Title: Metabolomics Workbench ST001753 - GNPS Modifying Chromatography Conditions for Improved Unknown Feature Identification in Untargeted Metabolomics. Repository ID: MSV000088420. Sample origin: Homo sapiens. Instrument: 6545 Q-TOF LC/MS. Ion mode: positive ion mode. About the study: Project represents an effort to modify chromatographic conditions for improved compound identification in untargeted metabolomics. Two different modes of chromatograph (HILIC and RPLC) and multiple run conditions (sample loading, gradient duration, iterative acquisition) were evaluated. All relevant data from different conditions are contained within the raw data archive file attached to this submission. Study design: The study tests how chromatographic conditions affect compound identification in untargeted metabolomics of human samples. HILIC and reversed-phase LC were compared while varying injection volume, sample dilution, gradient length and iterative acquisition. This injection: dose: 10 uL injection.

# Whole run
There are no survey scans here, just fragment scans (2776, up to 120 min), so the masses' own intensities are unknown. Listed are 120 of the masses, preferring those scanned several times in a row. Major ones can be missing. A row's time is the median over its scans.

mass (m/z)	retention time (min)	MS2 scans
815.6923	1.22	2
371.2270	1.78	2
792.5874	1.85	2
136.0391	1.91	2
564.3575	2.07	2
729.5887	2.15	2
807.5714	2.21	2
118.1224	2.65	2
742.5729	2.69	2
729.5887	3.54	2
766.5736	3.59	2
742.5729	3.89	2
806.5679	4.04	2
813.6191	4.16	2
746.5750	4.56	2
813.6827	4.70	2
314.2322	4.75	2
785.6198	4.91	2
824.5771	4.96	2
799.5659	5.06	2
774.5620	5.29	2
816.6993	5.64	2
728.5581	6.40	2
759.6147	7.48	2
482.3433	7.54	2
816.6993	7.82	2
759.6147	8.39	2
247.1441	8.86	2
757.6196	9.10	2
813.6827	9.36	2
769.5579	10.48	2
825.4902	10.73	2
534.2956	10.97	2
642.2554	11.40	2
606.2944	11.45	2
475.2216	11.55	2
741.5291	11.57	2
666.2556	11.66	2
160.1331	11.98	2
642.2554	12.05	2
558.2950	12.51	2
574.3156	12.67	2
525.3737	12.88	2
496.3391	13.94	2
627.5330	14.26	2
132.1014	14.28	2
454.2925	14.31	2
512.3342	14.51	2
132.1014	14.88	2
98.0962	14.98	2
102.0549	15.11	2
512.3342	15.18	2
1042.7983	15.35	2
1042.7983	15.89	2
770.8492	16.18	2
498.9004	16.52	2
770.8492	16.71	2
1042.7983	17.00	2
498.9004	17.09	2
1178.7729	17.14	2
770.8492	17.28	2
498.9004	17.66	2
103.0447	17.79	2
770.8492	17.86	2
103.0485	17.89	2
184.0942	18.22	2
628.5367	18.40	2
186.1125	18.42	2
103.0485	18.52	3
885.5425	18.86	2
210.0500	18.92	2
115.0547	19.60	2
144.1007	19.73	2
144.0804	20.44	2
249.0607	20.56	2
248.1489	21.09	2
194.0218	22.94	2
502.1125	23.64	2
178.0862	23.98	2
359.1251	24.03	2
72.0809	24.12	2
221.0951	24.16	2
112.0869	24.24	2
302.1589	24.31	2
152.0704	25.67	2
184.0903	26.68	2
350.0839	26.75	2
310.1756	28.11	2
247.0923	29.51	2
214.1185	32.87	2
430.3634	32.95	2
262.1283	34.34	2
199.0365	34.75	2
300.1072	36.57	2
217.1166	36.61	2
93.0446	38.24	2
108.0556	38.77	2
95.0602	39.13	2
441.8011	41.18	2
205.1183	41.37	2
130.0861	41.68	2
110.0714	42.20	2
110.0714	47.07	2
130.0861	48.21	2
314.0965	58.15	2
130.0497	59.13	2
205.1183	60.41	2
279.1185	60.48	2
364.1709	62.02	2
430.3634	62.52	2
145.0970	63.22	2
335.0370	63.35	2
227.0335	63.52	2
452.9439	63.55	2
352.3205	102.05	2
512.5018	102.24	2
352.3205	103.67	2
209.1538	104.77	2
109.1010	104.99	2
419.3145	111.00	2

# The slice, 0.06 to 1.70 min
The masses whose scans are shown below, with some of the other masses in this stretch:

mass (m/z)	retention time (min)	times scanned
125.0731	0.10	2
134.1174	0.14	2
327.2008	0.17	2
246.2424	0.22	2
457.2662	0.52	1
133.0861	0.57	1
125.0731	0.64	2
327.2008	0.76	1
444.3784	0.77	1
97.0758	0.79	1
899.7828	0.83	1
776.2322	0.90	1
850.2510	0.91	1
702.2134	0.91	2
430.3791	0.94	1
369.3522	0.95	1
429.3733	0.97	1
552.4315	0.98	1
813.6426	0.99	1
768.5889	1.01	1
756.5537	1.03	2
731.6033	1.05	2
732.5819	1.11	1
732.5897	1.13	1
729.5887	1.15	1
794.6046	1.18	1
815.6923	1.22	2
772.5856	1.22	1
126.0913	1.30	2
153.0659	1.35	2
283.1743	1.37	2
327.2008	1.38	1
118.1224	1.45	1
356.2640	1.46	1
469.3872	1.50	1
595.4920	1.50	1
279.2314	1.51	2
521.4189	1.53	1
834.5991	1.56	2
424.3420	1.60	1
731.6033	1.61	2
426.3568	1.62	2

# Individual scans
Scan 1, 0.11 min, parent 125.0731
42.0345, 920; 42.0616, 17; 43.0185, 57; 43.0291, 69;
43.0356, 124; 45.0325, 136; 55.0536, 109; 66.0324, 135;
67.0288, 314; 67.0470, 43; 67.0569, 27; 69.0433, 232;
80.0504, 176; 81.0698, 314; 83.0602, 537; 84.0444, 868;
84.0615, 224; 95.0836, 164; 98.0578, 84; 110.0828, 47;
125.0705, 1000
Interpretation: Unknown.

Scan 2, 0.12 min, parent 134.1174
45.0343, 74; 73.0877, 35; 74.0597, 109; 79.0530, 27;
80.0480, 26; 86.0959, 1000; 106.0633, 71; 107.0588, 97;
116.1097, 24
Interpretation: C6H16NO2+; most likely C6H15NO2 as [M+H]+. No structure assigned.
Assigned peaks: 45.0343: C2H5O+ (C4H11NO lost) | 74.0597: C3H8NO+ (C3H8O lost) | 86.0959: C5H12N+ (CH4O2 lost)

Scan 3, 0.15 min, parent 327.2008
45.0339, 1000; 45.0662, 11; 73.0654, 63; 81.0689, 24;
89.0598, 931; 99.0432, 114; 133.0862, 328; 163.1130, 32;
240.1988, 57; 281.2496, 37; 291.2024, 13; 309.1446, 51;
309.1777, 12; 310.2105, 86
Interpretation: Likely heptaethylene glycol, OCCOCCOCCOCCOCCOCCOCCO or a close isomer (C14H30O8, [M+H]+). Likely class: Organooxygen compounds.
Assigned peaks: 45.0339: C2H5O+ | 73.0654: C4H9O+ | 89.0598: C4H9O2+ | 99.0432: C5H7O2+ | 133.0862: C6H13O3+ (C8H18O5 lost)
Ranked candidates for C14H30O8 [M+H]+: heptaethylene glycol, OCCOCCOCCOCCOCCOCCOCCO: 45% | something else: 55%

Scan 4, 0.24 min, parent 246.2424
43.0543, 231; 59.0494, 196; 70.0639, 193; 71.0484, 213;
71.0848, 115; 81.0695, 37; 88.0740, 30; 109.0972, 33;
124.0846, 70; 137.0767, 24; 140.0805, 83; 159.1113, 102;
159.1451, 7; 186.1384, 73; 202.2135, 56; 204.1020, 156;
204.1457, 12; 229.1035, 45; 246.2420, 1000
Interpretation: Composition C14H32NO2+; not identified further.

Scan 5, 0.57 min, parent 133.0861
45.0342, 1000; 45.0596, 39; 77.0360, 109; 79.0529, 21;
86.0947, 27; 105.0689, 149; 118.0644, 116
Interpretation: Ion formula probably C6H13O3+.
Assigned peaks: 45.0342: C2H5O+ (C4H8O2 lost)

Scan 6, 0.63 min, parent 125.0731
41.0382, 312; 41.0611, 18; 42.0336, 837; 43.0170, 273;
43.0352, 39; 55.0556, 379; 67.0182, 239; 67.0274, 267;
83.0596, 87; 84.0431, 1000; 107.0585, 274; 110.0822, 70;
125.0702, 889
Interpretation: Low-mass fragments fit 67.0182 C4H3O+.

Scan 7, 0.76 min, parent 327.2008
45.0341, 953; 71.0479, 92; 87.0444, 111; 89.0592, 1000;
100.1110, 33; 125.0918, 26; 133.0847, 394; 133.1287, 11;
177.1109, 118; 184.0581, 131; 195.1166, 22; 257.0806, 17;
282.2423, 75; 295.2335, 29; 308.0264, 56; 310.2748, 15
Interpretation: Tentatively heptaethylene glycol, OCCOCCOCCOCCOCCOCCOCCO (C14H30O8, [M+H]+). This ion alone may not settle the call.
Assigned peaks: 45.0341: C2H5O+ | 87.0444: C4H7O2+ | 89.0592: C4H9O2+ | 177.1109: C8H17O4+ (C6H14O4 lost)

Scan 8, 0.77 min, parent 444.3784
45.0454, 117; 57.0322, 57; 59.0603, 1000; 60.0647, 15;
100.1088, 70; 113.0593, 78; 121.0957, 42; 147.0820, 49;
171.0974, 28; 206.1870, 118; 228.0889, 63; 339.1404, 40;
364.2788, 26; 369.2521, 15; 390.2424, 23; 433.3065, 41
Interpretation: Low-mass fragments fit 113.0593 C6H9O2+, 59.0603 C2H7N2+. Tentative formulas, best first: C24H50N3O4+, score 0.16.

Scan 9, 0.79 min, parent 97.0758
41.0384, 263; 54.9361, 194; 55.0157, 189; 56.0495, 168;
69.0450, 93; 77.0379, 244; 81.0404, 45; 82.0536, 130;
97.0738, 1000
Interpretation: Precursor loses C2H4 to 69.0450. Low-mass fragments fit 69.0450 C3H5N2+, 56.0495 C3H6N+, 41.0384 C3H5+.

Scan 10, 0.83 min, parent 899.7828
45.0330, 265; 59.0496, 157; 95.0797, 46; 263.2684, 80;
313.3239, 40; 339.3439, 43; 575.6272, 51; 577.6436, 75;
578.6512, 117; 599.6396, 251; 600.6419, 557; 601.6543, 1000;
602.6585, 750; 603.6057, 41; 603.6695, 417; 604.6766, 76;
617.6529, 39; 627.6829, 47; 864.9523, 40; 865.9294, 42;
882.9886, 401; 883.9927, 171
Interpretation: Low-mass fragments fit 59.0496 C3H7O+, 45.0330 C2H5O+.

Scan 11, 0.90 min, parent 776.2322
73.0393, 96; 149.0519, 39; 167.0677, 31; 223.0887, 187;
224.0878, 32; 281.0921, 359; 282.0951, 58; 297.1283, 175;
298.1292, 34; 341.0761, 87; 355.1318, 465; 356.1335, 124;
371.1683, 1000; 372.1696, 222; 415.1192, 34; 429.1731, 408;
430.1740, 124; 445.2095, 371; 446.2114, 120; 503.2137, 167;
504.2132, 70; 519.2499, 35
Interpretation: Likely siloxane background ion. This scan alone may not settle the call.

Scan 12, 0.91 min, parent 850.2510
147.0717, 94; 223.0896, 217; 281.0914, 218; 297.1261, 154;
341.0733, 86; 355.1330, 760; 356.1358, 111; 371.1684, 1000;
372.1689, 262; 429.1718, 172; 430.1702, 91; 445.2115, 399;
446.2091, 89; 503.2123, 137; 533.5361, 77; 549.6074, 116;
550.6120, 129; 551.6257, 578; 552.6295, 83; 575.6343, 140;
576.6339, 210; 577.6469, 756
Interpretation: Likely siloxane background ion. This scan alone may not settle the call.

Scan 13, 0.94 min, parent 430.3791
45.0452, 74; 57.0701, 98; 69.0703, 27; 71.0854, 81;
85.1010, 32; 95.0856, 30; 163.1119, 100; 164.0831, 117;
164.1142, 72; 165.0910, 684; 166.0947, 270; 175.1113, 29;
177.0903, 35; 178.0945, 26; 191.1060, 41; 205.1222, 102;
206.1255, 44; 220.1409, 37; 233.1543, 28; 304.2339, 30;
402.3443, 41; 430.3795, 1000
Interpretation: Low-mass fragments fit 163.1119 C11H15O+, 71.0854 C5H11+, 57.0701 C4H9+.

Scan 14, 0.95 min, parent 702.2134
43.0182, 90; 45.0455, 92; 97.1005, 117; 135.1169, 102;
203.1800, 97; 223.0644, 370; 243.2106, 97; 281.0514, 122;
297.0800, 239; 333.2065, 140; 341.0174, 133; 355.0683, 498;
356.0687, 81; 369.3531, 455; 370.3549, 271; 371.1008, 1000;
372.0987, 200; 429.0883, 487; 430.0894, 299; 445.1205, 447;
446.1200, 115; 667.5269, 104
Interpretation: Low-mass fragments fit 135.1169 C10H15+, 97.1005 C7H13+, 43.0182 C2H3O+.

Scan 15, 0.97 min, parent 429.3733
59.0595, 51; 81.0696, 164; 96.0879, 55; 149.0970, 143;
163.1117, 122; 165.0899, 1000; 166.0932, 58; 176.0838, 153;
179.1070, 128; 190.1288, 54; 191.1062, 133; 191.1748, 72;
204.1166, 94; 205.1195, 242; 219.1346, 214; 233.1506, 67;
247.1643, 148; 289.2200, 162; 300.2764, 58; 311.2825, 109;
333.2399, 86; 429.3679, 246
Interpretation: Composition C29H49O2+; not identified further. This scan alone may not settle the call.
Assigned peaks: 81.0696: C6H9+ | 163.1117: C11H15O+ | 165.0899: C10H13O2+ | 176.0838: C11H12O2+• | 179.1070: C11H15O2+ | 191.1062: C12H15O2+ | 429.3679: C29H49O2+ (precursor)

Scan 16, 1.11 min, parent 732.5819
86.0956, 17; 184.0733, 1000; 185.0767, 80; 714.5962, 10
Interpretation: Ion formula probably C41H81NO7P+.

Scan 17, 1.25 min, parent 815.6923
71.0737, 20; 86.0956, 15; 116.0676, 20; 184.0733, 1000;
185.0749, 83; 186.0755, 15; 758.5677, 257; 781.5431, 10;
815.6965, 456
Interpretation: Tentatively the lipid SM 42:2;O2 (C47H93N2O6P, [M+H]+). What was isolated is the M+2 isotope of that ion.

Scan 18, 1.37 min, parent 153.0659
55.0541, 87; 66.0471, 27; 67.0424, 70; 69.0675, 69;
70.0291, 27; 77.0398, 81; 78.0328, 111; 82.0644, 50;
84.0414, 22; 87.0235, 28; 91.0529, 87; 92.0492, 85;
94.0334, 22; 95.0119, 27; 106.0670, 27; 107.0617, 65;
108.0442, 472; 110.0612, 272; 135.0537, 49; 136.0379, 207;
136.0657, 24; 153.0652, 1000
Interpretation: Ion formula probably C7H9N2O2+. This ion alone may not settle the call.
Assigned peaks: 55.0541: C4H7+ (C3H2N2O2 lost) | 70.0291: C3H4NO+ (C4H5NO lost) | 78.0328: C5H4N+ (C2H5NO2 lost) | 82.0644: C5H8N+ (C2HNO2 lost) | 92.0492: C6H6N+ (CH3NO2 lost) | 95.0119: C5H3O2+ (C2H6N2 lost) | 108.0442: C6H6NO+ (CH3NO lost) | 153.0652: C7H9N2O2+ (precursor)

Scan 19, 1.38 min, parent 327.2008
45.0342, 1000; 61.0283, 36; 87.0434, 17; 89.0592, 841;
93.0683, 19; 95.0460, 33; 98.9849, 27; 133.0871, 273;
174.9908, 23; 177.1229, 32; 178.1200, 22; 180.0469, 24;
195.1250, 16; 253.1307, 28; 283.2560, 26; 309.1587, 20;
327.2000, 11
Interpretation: Likely heptaethylene glycol, OCCOCCOCCOCCOCCOCCOCCO or a close isomer (C14H30O8, [M+H]+). Likely class: Organooxygen compounds.
Assigned peaks: 45.0342: C2H5O+ | 89.0592: C4H9O2+ | 327.2000: C14H31O8+ (precursor)
Ranked candidates for C14H30O8 [M+H]+: heptaethylene glycol, OCCOCCOCCOCCOCCOCCOCCO: 46% | something else: 54%

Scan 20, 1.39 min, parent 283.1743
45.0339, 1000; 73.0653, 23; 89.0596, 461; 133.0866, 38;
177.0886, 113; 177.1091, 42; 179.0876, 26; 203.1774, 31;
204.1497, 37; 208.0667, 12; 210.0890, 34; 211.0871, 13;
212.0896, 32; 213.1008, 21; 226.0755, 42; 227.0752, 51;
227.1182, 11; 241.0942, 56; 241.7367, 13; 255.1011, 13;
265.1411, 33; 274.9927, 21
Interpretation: Low-mass fragments fit 89.0596 C4H9O2+, 45.0339 C2H5O+. Often a marker: 89.0596 (polyethylene glycol unit); isomers are possible. Tentative formulas, best first: C12H27O7+, score 0.38.

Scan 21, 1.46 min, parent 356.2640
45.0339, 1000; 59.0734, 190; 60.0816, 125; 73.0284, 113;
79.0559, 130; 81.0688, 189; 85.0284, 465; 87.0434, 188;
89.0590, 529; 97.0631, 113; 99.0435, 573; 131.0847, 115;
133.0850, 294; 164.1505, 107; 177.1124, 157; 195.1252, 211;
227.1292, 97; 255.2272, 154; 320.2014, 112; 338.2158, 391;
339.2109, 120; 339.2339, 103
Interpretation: Ion formula probably C16H38NO7+. This scan alone may not settle the call.
Assigned peaks: 45.0339: C2H5O+ | 73.0284: C3H5O2+ | 81.0688: C6H9+ | 85.0284: C4H5O2+ | 87.0434: C4H7O2+ | 89.0590: C4H9O2+ | 99.0435: C5H7O2+ | 131.0847: C10H11+ | 133.0850: C6H13O3+ | 177.1124: C8H17O4+ | 195.1252: C11H17NO2+•

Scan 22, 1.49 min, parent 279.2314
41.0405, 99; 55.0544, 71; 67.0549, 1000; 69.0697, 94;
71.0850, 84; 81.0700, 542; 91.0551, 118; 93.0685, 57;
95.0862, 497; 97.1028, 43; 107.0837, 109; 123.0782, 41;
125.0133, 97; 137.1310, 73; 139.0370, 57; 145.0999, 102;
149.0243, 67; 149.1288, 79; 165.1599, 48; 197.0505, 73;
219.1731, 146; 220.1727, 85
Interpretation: Composition C18H31O2+; not identified further. Likely class: Fatty Acyls.
Assigned peaks: 55.0544: C4H7+ | 67.0549: C5H7+ | 69.0697: C5H9+ | 71.0850: C5H11+ | 81.0700: C6H9+ (C12H22O2 lost) | 91.0551: C7H7+ (C11H24O2 lost) | 95.0862: C7H11+ (C11H20O2 lost) | 219.1731: C15H23O+ (C3H8O lost)

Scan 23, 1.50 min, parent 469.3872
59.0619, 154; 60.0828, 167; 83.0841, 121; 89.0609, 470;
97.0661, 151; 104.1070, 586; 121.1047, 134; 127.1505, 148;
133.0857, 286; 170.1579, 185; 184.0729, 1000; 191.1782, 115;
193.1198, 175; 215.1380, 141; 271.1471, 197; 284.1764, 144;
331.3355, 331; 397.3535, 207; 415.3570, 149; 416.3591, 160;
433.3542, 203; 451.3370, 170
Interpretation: Precursor loses 3 H2O to 415.3570. Low-mass fragments fit 133.0857 C6H13O3+, 104.1070 C5H14NO+. Often a marker: 133.0857 (polyethylene glycol unit), 104.1070 (choline); isomers are possible.

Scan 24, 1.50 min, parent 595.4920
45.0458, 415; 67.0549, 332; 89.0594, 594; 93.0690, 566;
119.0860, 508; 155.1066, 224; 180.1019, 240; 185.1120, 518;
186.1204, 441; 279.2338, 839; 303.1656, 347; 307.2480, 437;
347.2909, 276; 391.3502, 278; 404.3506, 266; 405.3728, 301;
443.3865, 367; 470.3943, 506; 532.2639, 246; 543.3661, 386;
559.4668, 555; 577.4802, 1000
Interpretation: Ion formula probably C36H67O6+.

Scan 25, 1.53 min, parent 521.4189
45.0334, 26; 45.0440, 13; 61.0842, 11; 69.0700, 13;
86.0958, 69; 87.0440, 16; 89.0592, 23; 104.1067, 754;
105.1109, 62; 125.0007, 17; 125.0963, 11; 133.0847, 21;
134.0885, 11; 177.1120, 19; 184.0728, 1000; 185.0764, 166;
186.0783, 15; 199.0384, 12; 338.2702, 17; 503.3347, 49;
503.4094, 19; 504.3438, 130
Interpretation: Low-mass fragments fit 104.1067 C5H14NO+, 86.0958 C5H12N+. Often a marker: 104.1067 (choline); isomers are possible.

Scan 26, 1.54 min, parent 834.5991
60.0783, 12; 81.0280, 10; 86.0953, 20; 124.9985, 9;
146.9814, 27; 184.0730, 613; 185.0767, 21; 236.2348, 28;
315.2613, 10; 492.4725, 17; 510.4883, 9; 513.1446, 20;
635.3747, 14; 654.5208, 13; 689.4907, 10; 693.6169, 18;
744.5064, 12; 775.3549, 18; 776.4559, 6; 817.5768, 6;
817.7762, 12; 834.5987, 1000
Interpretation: [M+H]+ of PC 40:6, C48H84NO8P. This scan alone may not settle the call.
Assigned peaks: 184.0730: C5H15NO4P+ | 834.5987: C48H85NO8P+ (precursor)

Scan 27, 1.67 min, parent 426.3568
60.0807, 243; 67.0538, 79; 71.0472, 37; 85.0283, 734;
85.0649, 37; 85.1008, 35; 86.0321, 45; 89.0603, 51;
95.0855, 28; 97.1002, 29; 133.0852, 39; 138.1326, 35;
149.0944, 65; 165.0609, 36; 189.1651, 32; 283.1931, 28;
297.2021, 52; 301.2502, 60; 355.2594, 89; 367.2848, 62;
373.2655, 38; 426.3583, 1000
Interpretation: Fragments are those of a acylcarnitine. Mass fits CAR 18:1, C25H47NO4, as [M+H]+.
Assigned peaks: 60.0807: C3H10N+ | 67.0538: C5H7+ | 85.0283: C4H5O2+ | 85.0649: C5H9O+ | 85.1008: C6H13+ | 97.1002: C7H13+ | 367.2848: C22H39O4+ (C3H9N lost) | 426.3583: C25H48NO4+ (precursor)

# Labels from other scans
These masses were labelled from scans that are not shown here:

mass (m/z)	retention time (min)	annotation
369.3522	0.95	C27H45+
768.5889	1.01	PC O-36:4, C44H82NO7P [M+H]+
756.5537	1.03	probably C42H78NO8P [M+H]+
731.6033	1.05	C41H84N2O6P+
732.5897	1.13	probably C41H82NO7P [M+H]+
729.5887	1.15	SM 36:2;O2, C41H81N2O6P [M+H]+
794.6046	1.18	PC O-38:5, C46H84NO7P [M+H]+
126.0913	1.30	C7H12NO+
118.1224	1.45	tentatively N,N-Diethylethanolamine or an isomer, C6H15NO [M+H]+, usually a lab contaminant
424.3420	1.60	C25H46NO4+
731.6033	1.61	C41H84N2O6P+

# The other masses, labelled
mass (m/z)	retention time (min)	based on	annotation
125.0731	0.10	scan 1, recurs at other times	unknown (perhaps background, or a peak's tail)
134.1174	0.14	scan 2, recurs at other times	probably C6H15NO2 [M+H]+ (perhaps background, or a peak's tail)
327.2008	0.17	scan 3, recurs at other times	likely heptaethylene glycol or an isomer, C14H30O8 [M+H]+, usually a lab contaminant (perhaps background, or a peak's tail)
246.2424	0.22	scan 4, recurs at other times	probably C14H32NO2+ (perhaps background, or a peak's tail)
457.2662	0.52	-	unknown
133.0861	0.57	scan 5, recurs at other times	tentatively C6H13O3+ (perhaps background, or a peak's tail)
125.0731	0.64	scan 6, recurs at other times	unknown (perhaps background, or a peak's tail)
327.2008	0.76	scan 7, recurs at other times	tentatively heptaethylene glycol, C14H30O8 [M+H]+, usually a lab contaminant (perhaps background, or a peak's tail)
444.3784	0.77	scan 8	unknown
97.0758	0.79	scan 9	unknown
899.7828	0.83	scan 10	unknown
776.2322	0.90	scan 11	probably a siloxane background ion
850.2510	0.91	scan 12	probably a siloxane background ion
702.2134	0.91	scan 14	unknown
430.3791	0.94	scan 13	unknown
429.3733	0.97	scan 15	probably C29H49O2+
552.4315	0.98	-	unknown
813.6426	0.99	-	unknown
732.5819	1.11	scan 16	perhaps an isotope peak of C41H81NO7P+
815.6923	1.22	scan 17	perhaps an isotope peak of C47H94N2O6P+
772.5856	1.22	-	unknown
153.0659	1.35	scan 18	tentatively C7H9N2O2+
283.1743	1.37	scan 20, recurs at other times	unknown (perhaps background, or a peak's tail)
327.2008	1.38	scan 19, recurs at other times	likely heptaethylene glycol or an isomer, C14H30O8 [M+H]+, usually a lab contaminant (perhaps background, or a peak's tail)
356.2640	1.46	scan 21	tentatively C16H38NO7+
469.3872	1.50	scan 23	unknown
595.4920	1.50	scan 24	tentatively C36H67O6+
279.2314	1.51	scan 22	C18H31O2+
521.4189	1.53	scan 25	unknown
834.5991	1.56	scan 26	likely PC 40:6, C48H84NO8P [M+H]+
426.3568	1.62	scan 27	CAR 18:1, C25H47NO4 [M+H]+